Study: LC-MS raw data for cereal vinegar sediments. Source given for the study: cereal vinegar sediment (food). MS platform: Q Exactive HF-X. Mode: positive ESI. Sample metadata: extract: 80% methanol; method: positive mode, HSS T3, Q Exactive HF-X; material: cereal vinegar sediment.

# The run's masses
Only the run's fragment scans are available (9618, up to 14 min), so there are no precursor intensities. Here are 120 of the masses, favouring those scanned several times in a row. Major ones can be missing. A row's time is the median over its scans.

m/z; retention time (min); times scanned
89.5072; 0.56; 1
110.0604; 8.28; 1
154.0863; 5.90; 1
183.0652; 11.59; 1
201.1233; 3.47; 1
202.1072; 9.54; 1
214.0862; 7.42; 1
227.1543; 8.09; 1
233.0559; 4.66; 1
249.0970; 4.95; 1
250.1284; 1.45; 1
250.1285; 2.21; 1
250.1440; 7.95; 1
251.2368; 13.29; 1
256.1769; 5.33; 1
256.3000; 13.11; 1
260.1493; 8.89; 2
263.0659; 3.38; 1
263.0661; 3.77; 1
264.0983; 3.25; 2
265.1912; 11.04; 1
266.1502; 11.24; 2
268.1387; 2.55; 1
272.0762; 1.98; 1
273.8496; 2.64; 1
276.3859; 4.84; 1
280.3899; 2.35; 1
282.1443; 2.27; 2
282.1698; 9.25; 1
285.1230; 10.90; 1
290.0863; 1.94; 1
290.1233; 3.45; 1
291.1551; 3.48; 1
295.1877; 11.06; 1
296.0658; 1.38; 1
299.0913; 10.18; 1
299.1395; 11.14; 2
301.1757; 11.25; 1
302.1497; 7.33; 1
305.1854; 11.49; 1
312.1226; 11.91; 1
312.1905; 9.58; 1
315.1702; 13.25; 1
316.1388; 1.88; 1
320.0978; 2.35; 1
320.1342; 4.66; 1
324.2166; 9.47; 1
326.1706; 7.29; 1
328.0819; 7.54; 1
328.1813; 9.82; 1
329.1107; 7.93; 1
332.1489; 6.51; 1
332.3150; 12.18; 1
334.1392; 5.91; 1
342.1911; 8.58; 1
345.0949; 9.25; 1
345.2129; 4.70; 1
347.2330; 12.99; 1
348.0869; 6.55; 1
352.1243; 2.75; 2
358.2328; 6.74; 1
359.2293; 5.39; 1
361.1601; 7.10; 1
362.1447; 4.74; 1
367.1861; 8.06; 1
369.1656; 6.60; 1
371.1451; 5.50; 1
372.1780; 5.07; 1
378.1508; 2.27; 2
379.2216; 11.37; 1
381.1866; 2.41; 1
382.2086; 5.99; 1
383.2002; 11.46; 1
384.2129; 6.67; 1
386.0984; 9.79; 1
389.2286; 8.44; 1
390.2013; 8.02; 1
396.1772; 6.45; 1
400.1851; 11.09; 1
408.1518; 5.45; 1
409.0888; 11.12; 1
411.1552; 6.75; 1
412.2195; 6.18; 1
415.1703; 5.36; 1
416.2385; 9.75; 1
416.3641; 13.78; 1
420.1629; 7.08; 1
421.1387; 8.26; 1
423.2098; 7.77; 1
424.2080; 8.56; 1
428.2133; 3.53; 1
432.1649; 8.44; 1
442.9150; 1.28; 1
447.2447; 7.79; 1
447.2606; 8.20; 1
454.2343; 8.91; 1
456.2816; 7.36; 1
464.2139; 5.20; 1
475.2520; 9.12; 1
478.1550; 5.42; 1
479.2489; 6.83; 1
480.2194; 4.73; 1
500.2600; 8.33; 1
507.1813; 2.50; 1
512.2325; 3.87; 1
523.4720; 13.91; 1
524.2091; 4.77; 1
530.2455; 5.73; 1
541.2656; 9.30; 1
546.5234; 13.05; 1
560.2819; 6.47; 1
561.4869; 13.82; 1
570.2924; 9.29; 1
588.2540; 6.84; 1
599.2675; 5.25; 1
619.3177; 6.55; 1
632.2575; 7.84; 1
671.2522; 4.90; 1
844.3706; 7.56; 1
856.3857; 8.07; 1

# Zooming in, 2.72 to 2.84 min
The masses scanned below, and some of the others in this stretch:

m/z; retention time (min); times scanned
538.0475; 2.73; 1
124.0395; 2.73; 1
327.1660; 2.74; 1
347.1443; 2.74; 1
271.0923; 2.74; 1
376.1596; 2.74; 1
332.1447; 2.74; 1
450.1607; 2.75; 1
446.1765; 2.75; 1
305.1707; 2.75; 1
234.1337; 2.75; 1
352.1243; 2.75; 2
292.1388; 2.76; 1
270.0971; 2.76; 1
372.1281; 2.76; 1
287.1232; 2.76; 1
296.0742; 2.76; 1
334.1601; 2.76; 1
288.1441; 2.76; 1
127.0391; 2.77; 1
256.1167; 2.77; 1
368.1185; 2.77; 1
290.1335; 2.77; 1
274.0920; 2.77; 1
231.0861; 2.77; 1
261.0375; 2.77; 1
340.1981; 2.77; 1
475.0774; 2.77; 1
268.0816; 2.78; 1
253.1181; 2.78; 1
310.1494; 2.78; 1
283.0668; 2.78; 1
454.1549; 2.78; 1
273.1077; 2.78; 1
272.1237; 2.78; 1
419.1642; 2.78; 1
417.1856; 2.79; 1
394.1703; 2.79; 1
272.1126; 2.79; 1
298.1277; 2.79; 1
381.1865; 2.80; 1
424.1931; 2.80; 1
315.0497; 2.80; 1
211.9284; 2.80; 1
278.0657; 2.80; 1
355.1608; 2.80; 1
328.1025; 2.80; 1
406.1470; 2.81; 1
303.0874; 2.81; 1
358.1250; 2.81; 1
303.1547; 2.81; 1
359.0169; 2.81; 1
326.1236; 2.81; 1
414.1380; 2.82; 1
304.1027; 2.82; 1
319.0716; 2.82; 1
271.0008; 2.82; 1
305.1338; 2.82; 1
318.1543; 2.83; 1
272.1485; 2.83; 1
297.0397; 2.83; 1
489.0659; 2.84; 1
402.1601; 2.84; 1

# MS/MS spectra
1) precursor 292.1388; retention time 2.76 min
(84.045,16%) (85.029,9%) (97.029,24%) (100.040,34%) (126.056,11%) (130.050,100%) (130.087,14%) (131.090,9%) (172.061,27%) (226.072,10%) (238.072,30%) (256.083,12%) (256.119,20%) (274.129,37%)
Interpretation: Composition C12H22NO7+; not identified further.
Assigned peaks: 256.119 C12H18NO5+ (loss of 2 H2O) | 226.072 C10H12NO5+ | 172.061 C7H10NO4+ | 130.087 C6H12NO2+ | 130.050 C5H8NO3+ | 126.056 C6H8NO2+ | 100.040 C4H6NO2+ | 97.029 C5H5O2+ | 85.029 C4H5O2+ | 84.045 C4H6NO+

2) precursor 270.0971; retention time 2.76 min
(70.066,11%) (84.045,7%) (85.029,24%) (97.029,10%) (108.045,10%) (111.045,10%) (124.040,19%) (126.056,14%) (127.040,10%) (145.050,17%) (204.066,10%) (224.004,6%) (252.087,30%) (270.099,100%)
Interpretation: Composition C12H16NO6+; not identified further.
Assigned peaks: 270.099 precursor | 252.087 C12H14NO5+ (loss of H2O) | 204.066 C11H10NO3+ | 145.050 C6H9O4+ | 127.040 C6H7O3+ | 126.056 C6H8NO2+ | 124.040 C6H6NO2+ | 111.045 C6H7O2+ | 108.045 C6H6NO+ | 97.029 C5H5O2+ | 85.029 C4H5O2+ | 84.045 C4H6NO+ | 70.066 C4H8N+

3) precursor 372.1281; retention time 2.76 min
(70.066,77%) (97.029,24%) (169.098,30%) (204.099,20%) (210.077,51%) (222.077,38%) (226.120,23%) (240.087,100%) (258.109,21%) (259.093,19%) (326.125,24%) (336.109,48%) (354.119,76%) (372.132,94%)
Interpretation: Likely formula C16H21NO9 ([M+H]+, ion C16H22NO9+).
Assigned peaks: 372.132 precursor | 354.119 C16H20NO8+ (loss of H2O) | 336.109 C16H18NO7+ (loss of 2 H2O) | 326.125 C15H20NO7+ (loss of CH2O2) | 240.087 C11H14NO5+ | 222.077 C11H12NO4+ | 210.077 C10H12NO4+ | 97.029 C5H5O2+ | 70.066 C4H8N+

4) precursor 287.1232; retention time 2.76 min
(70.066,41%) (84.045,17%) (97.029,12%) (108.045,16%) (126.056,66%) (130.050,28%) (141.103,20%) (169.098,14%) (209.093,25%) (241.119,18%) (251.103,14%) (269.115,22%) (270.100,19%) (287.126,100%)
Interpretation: Best ion formula, uncertain: C12H19N2O6+. Another ion of the same compound would help confirm this.
Assigned peaks: 287.126 precursor | 269.115 C12H17N2O5+ (loss of H2O) | 251.103 C12H15N2O4+ (loss of 2 H2O) | 241.119 C11H17N2O4+ (loss of CH2O2) | 209.093 C10H13N2O3+ (loss of C2H6O3) | 169.098 C8H13N2O2+ | 141.103 C7H13N2O+ | 130.050 C5H8NO3+ | 126.056 C6H8NO2+ | 108.045 C6H6NO+ | 97.029 C5H5O2+ | 84.045 C4H6NO+ | 70.066 C4H8N+

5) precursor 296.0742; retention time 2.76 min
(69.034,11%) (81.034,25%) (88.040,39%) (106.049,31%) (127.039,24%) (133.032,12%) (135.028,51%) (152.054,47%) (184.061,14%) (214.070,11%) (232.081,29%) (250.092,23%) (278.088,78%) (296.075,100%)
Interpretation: Best ion formula, uncertain: C11H15NNaO7+. Another ion of the same compound would help confirm this.

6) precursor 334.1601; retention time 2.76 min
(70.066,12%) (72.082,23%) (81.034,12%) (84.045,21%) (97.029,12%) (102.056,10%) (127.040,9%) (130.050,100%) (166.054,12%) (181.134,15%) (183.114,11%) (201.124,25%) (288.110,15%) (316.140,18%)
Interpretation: Likely formula C13H23N3O7 ([M+H]+, ion C13H24N3O7+).
Assigned peaks: 288.110 C12H18NO7+ (loss of CH6N2) | 201.124 C9H17N2O3+ | 183.114 C9H15N2O2+ | 181.134 C10H17N2O+ | 166.054 C11H6N2+• | 130.050 C5H8NO3+ | 127.040 C6H7O3+ | 102.056 C4H8NO2+ | 97.029 C5H5O2+ | 84.045 C4H6NO+ | 81.034 C5H5O+ | 72.082 C4H10N+ | 70.066 C4H8N+

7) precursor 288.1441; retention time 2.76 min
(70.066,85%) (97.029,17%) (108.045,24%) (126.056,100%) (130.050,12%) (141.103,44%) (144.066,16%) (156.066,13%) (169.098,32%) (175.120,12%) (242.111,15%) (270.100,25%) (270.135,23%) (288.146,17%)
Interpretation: Best ion formula, uncertain: C13H22NO6+.
Assigned peaks: 288.146 precursor | 270.135 C13H20NO5+ (loss of H2O) | 156.066 C7H10NO3+ | 144.066 C6H10NO3+ | 130.050 C5H8NO3+ | 126.056 C6H8NO2+ | 108.045 C6H6NO+ | 97.029 C5H5O2+ | 70.066 C4H8N+

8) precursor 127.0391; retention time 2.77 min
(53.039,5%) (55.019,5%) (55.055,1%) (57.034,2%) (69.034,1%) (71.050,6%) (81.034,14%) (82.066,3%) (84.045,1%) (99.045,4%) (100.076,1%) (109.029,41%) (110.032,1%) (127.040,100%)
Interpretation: Composition C6H7O3+; not identified further.
Assigned peaks: 127.040 precursor | 109.029 C6H5O2+ (loss of H2O) | 99.045 C5H7O2+ (loss of CO) | 81.034 C5H5O+ (loss of CH2O2) | 71.050 C4H7O+ (loss of C2O2) | 57.034 C3H5O+ (loss of C3H2O2) | 55.019 C3H3O+ (loss of C3H4O2) | 53.039 C4H5+ (loss of C2H2O3)

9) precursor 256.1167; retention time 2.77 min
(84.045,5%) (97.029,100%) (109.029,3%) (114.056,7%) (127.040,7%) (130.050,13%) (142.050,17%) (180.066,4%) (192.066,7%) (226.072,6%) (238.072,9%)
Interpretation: Composition C12H18NO5+; not identified further.
Assigned peaks: 226.072 C10H12NO5+ (loss of C2H6) | 192.066 C10H10NO3+ | 142.050 C6H8NO3+ | 130.050 C5H8NO3+ | 127.040 C6H7O3+ | 114.056 C5H8NO2+ | 97.029 C5H5O2+ | 84.045 C4H6NO+

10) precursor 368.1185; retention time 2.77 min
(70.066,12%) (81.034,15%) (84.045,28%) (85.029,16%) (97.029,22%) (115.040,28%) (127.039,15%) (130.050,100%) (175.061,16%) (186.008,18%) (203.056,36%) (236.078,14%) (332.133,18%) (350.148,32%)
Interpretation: Best ion formula, uncertain: C13H22NO11+.
Assigned peaks: 236.078 C8H14NO7+ | 203.056 C8H11O6+ | 175.061 C7H11O5+ | 130.050 C5H8NO3+ | 127.039 C6H7O3+ | 115.040 C5H7O3+ | 97.029 C5H5O2+ | 85.029 C4H5O2+ | 84.045 C4H6NO+ | 81.034 C5H5O+ | 70.066 C4H8N+

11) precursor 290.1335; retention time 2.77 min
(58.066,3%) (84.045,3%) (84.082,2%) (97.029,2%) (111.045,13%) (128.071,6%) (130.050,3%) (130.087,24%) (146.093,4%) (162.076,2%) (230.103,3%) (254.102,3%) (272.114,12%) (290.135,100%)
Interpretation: Low-mass fragments fit 146.093 C5H12N3O2+, 130.087 C6H12NO2+, 130.050 C5H8NO3+, 128.071 C6H10NO2+, 111.045 C6H7O2+, 97.029 C5H5O2+, 84.082 C5H10N+, 84.045 C4H6NO+, 58.066 C3H8N+.

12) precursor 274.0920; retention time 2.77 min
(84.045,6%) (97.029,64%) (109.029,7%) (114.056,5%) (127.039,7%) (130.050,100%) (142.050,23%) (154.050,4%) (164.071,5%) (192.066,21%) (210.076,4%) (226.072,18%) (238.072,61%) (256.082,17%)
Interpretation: Composition C11H16NO7+; not identified further. Likely class: Carboxylic acids and derivatives.
Assigned peaks: 256.082 C11H14NO6+ (loss of H2O) | 238.072 C11H12NO5+ (loss of 2 H2O) | 226.072 C10H12NO5+ (loss of CH4O2) | 210.076 C10H12NO4+ (loss of CH2O2 + H2O) | 192.066 C10H10NO3+ | 164.071 C9H10NO2+ | 154.050 C7H8NO3+ | 142.050 C6H8NO3+ | 130.050 C5H8NO3+ | 127.039 C6H7O3+ | 114.056 C5H8NO2+ | 109.029 C6H5O2+ | 97.029 C5H5O2+ | 84.045 C4H6NO+

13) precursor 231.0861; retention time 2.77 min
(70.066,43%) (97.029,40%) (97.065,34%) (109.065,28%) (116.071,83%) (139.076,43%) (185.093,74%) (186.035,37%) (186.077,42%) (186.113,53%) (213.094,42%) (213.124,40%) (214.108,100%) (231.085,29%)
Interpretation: Low-mass fragments fit 109.065 C7H9O+, 97.065 C6H9O+, 97.029 C5H5O2+, 70.066 C4H8N+.

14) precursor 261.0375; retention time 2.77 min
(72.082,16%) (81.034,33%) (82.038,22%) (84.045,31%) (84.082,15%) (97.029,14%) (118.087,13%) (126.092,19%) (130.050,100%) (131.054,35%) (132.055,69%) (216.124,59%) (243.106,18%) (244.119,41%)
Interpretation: Low-mass fragments fit 130.050 C5H8NO3+, 97.029 C5H5O2+, 84.082 C5H10N+, 84.045 C4H6NO+, 81.034 C5H5O+.

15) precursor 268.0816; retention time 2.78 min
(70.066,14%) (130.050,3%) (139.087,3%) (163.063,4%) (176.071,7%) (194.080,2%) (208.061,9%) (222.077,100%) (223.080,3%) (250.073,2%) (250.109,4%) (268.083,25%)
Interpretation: Composition C12H14NO6+; not identified further.
Assigned peaks: 268.083 precursor | 222.077 C11H12NO4+ (loss of CH2O2) | 208.061 C10H10NO4+ (loss of C2H4O2) | 176.071 C10H10NO2+ (loss of C2H4O4) | 70.066 C4H8N+

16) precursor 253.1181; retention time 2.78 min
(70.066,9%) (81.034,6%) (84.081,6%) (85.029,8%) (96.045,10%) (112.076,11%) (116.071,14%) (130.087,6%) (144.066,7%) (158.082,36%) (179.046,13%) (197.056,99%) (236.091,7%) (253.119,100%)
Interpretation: Composition C12H17N2O4+; not identified further. May be an in-source fragment.
Assigned peaks: 253.119 precursor | 197.056 C8H9N2O4+ (loss of C4H8) | 179.046 C8H7N2O3+ (loss of C4H10O) | 158.082 C7H12NO3+ (loss of C5H5NO) | 144.066 C6H10NO3+ | 130.087 C6H12NO2+ | 116.071 C5H10NO2+ | 112.076 C6H10NO+ | 96.045 C5H6NO+ | 85.029 C4H5O2+ | 84.081 C5H10N+ | 81.034 C5H5O+ | 70.066 C4H8N+

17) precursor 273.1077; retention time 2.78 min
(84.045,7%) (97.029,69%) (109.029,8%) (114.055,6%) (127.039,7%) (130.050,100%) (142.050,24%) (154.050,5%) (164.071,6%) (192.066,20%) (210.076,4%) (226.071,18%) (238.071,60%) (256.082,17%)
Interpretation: Composition C11H17N2O6+; not identified further.
Assigned peaks: 226.071 C10H12NO5+ (loss of CH5NO) | 210.076 C10H12NO4+ (loss of CH5NO2) | 192.066 C10H10NO3+ | 164.071 C9H10NO2+ | 154.050 C7H8NO3+ | 142.050 C6H8NO3+ | 130.050 C5H8NO3+ | 127.039 C6H7O3+ | 114.055 C5H8NO2+ | 109.029 C6H5O2+ | 97.029 C5H5O2+ | 84.045 C4H6NO+

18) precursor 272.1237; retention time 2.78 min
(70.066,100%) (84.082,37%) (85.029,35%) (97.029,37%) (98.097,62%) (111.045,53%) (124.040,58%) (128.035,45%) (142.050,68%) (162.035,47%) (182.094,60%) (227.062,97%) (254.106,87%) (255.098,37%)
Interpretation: Losses from the precursor: NH3 to 255.098. Low-mass fragments fit 142.050 C6H8NO3+, 128.035 C5H6NO3+, 124.040 C6H6NO2+, 111.045 C6H7O2+, 98.097 C6H12N+, 97.029 C5H5O2+, 85.029 C4H5O2+, 84.082 C5H10N+, 70.066 C4H8N+.

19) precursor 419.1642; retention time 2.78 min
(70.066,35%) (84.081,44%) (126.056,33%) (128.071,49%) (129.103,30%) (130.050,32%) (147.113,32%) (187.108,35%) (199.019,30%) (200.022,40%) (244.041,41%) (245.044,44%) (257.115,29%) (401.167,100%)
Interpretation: Low-mass fragments fit 147.113 C6H15N2O2+, 130.050 C5H8NO3+, 129.103 C6H13N2O+, 128.071 C6H10NO2+, 126.056 C6H8NO2+, 84.081 C5H10N+, 70.066 C4H8N+.

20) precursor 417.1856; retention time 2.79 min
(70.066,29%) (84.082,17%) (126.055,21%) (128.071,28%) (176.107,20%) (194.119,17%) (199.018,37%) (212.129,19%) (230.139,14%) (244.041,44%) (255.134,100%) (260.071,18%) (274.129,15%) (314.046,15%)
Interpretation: Losses from the precursor: C6H10O5 to 255.134. Low-mass fragments fit 128.071 C6H10NO2+, 126.055 C6H8NO2+, 84.082 C5H10N+, 70.066 C4H8N+.

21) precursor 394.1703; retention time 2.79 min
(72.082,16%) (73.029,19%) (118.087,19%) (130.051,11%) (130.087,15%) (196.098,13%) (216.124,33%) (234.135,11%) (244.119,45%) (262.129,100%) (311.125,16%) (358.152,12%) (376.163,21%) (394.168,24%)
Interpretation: Composition C16H28NO10+; not identified further.
Assigned peaks: 394.168 precursor | 376.163 C16H26NO9+ (loss of H2O) | 358.152 C16H24NO8+ (loss of 2 H2O) | 262.129 C11H20NO6+ | 244.119 C11H18NO5+ | 234.135 C10H20NO5+ | 216.124 C10H18NO4+ | 196.098 C10H14NO3+ | 130.087 C6H12NO2+ | 130.051 C5H8NO3+ | 118.087 C5H12NO2+ | 73.029 C3H5O2+ | 72.082 C4H10N+

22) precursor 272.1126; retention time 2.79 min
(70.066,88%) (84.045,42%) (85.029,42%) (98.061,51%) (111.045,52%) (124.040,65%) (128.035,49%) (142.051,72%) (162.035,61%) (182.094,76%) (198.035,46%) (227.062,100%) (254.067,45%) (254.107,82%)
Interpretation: Low-mass fragments fit 142.051 C6H8NO3+, 128.035 C5H6NO3+, 124.040 C6H6NO2+, 111.045 C6H7O2+, 98.061 C5H8NO+, 85.029 C4H5O2+, 84.045 C4H6NO+, 70.066 C4H8N+.

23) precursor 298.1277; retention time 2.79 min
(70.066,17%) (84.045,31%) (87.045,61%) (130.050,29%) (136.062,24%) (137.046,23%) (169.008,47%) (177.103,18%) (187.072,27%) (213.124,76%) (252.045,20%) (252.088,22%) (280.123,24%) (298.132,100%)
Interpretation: Losses from the precursor: C2H6O to 252.088. Low-mass fragments fit 137.046 C5H5N4O+, 130.050 C5H8NO3+, 87.045 C4H7O2+, 84.045 C4H6NO+, 70.066 C4H8N+.

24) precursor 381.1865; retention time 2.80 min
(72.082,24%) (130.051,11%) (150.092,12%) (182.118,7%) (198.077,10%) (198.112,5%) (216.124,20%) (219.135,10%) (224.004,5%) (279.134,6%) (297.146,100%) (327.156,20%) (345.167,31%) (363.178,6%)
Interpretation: Likely formula C15H28N2O9 ([M+H]+, ion C15H29N2O9+). Likely class: Carboxylic acids and derivatives.
Assigned peaks: 363.178 C15H27N2O8+ (loss of H2O) | 345.167 C15H25N2O7+ (loss of 2 H2O) | 327.156 C15H23N2O6+ (loss of 3 H2O) | 297.146 C14H21N2O5+ | 279.134 C14H19N2O4+ | 224.004 C5H6NO9+ | 219.135 C9H19N2O4+ | 216.124 C10H18NO4+ | 198.077 C9H12NO4+ | 182.118 C10H16NO2+ | 150.092 C9H12NO+ | 130.051 C5H8NO3+ | 72.082 C4H10N+

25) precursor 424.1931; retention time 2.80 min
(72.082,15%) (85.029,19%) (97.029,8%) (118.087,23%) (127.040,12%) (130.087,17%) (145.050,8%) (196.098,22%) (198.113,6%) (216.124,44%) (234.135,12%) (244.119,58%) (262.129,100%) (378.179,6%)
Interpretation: Best ion formula, uncertain: C16H30N3O10+. Another ion of the same compound would help confirm this.
Assigned peaks: 262.129 C11H20NO6+ | 244.119 C11H18NO5+ | 234.135 C10H20NO5+ | 216.124 C10H18NO4+ | 198.113 C10H16NO3+ | 196.098 C10H14NO3+ | 145.050 C6H9O4+ | 130.087 C6H12NO2+ | 127.040 C6H7O3+ | 118.087 C5H12NO2+ | 97.029 C5H5O2+ | 85.029 C4H5O2+ | 72.082 C4H10N+

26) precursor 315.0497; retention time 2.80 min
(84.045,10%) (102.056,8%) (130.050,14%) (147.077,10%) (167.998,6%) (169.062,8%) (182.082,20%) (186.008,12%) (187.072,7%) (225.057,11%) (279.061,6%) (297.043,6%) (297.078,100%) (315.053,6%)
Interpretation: Reads as metal adduct ion.

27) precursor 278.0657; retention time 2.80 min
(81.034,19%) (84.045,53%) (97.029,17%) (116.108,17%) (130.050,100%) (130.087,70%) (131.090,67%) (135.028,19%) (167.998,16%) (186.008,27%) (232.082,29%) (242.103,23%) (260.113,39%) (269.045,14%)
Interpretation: Low-mass fragments fit 130.050 C5H8NO3+, 97.029 C5H5O2+, 84.045 C4H6NO+, 81.034 C5H5O+.

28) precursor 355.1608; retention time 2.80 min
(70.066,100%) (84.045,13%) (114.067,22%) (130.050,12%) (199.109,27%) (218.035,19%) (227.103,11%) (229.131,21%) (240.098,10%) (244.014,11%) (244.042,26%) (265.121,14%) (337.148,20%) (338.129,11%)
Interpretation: Ranked ion formulas (unconfirmed): C15H23N4O6+, score 0.31. Low-mass fragments fit 130.050 C5H8NO3+, 114.067 C4H8N3O+, 84.045 C4H6NO+, 70.066 C4H8N+.

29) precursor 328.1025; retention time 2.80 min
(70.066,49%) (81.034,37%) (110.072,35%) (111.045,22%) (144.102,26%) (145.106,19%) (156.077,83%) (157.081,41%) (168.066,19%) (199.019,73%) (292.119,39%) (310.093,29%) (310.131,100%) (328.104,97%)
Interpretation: Best ion formula, uncertain: C14H18NO8+. The call may need more than this one scan.

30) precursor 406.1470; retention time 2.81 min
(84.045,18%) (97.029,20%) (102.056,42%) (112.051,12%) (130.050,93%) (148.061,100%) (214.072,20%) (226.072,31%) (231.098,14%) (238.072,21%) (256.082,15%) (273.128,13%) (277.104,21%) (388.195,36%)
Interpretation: Likely formula C15H23N3O10 ([M+H]+, ion C15H24N3O10+). Likely class: Carboxylic acids and derivatives.
Assigned peaks: 277.104 C10H17N2O7+ | 256.082 C11H14NO6+ | 238.072 C11H12NO5+ | 231.098 C9H15N2O5+ | 226.072 C10H12NO5+ | 214.072 C9H12NO5+ | 148.061 C5H10NO4+ | 130.050 C5H8NO3+ | 112.051 C4H6N3O+ | 102.056 C4H8NO2+ | 97.029 C5H5O2+ | 84.045 C4H6NO+
Ranked candidates for C15H23N3O10 [M+H]+: H-gamma-Glu-gamma-Glu-Glu-OH, NC(CCC(=O)NC(CCC(=O)NC(CCC(=O)O)C(=O)O)C(=O)O)C(=O)O (0.55) | H-Glu-Glu-Glu-OH, NC(CCC(=O)O)C(=O)NC(CCC(=O)O)C(=O)NC(CCC(=O)O)C(=O)O (0.06) | NC(CCC(=O)NC(CCC(=O)O)C(=O)NC(CCC(=O)O)C(=O)O)C(=O)O (0.05) | NC(CCC(=O)O)C(=O)NC(CCC(=O)NC(CCC(=O)O)C(=O)O)C(=O)O (0.03) | none of these (0.31)

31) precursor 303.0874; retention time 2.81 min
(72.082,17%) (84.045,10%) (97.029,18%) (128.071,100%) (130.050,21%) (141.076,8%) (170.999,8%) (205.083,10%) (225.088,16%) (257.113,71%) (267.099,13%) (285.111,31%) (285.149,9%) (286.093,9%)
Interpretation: Low-mass fragments fit 130.050 C5H8NO3+, 128.071 C6H10NO2+, 97.029 C5H5O2+, 84.045 C4H6NO+, 72.082 C4H10N+.

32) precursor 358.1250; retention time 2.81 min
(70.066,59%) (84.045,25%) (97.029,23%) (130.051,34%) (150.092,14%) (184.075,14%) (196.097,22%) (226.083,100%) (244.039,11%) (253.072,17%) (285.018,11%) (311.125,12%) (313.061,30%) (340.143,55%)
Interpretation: Losses from the precursor: C5H8O4 to 226.083. Low-mass fragments fit 150.092 C9H12NO+, 130.051 C5H8NO3+, 97.029 C5H5O2+, 84.045 C4H6NO+, 70.066 C4H8N+.

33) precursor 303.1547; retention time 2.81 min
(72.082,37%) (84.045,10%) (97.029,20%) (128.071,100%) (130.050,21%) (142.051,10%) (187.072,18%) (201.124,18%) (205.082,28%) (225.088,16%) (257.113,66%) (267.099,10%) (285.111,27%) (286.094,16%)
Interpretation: Best ion formula, uncertain: C13H23N2O6+.
Assigned peaks: 225.088 C10H13N2O4+ | 205.082 C7H13N2O5+ (loss of C6H10O) | 201.124 C9H17N2O3+ | 187.072 C7H11N2O4+ | 142.051 C6H8NO3+ | 130.050 C5H8NO3+ | 128.071 C6H10NO2+ | 97.029 C5H5O2+ | 84.045 C4H6NO+ | 72.082 C4H10N+

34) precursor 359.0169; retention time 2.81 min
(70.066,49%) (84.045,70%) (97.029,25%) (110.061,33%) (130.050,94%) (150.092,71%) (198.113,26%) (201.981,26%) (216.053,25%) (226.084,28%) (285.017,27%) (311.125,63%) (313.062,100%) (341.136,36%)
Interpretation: Losses from the precursor: C2H2O3 to 285.017. Low-mass fragments fit 150.092 C9H12NO+, 130.050 C5H8NO3+, 110.061 C6H8NO+, 97.029 C5H5O2+, 84.045 C4H6NO+, 70.066 C4H8N+.

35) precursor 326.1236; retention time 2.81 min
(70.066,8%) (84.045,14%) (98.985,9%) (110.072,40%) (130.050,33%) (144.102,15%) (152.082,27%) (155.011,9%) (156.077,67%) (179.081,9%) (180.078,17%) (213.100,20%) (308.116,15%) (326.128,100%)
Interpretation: Losses from the precursor: H2O to 308.116. Low-mass fragments fit 156.077 C6H10N3O2+, 152.082 C7H10N3O+, 144.102 C7H14NO2+, 130.050 C5H8NO3+, 110.072 C5H8N3+, 84.045 C4H6NO+, 70.066 C4H8N+.

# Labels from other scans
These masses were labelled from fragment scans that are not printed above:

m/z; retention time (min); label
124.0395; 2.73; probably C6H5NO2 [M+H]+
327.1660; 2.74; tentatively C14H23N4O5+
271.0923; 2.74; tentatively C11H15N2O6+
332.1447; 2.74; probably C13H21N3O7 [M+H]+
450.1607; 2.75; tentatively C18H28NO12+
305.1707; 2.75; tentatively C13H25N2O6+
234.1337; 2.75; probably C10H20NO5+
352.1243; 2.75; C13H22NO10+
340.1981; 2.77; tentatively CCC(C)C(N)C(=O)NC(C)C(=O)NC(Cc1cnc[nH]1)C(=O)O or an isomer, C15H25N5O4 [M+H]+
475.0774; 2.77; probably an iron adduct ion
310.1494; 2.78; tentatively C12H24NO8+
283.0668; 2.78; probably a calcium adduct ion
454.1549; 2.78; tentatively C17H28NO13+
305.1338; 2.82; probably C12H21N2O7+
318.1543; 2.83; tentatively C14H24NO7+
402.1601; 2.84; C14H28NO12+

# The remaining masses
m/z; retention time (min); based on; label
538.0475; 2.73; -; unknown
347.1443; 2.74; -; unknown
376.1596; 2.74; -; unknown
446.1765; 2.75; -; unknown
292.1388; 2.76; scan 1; C12H22NO7+
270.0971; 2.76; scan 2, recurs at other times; C12H16NO6+ (perhaps background, or a peak's tail)
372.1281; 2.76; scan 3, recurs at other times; probably C16H21NO9 [M+H]+ (perhaps background, or a peak's tail)
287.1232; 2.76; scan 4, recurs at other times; tentatively C12H19N2O6+ (perhaps background, or a peak's tail)
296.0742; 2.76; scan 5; tentatively C11H15NNaO7+
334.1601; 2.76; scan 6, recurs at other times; probably C13H23N3O7 [M+H]+ (perhaps background, or a peak's tail)
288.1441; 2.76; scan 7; tentatively C13H22NO6+
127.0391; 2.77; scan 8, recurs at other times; C6H7O3+ (perhaps background, or a peak's tail)
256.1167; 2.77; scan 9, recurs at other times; C12H18NO5+ (perhaps background, or a peak's tail)
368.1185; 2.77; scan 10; tentatively C13H22NO11+
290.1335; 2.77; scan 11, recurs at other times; unknown (perhaps background, or a peak's tail)
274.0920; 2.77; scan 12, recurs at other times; C11H16NO7+ (perhaps background, or a peak's tail)
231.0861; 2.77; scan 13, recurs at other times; unknown (perhaps background, or a peak's tail)
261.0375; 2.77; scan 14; unknown
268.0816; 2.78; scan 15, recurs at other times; C12H14NO6+ (perhaps background, or a peak's tail)
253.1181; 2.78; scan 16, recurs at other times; C12H17N2O4+ (perhaps background, or a peak's tail)
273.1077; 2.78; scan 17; C11H17N2O6+
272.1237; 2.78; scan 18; unknown
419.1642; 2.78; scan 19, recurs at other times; unknown (perhaps background, or a peak's tail)
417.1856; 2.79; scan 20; unknown
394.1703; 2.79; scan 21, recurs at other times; C16H28NO10+ (perhaps background, or a peak's tail)
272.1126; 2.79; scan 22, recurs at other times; unknown (perhaps background, or a peak's tail)
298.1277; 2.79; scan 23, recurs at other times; unknown (perhaps background, or a peak's tail)
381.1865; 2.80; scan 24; probably C15H28N2O9 [M+H]+
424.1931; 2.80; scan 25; tentatively C16H30N3O10+
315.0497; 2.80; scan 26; probably a metal adduct ion
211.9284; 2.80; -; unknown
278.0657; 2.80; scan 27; unknown
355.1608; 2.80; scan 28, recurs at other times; unknown (perhaps background, or a peak's tail)
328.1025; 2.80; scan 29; tentatively C14H18NO8+
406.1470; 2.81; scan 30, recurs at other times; probably C15H23N3O10 [M+H]+ (perhaps background, or a peak's tail)
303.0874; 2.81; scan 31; unknown
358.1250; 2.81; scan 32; unknown
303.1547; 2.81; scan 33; tentatively C13H23N2O6+
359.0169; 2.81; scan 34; unknown
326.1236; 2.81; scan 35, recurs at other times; unknown (perhaps background, or a peak's tail)
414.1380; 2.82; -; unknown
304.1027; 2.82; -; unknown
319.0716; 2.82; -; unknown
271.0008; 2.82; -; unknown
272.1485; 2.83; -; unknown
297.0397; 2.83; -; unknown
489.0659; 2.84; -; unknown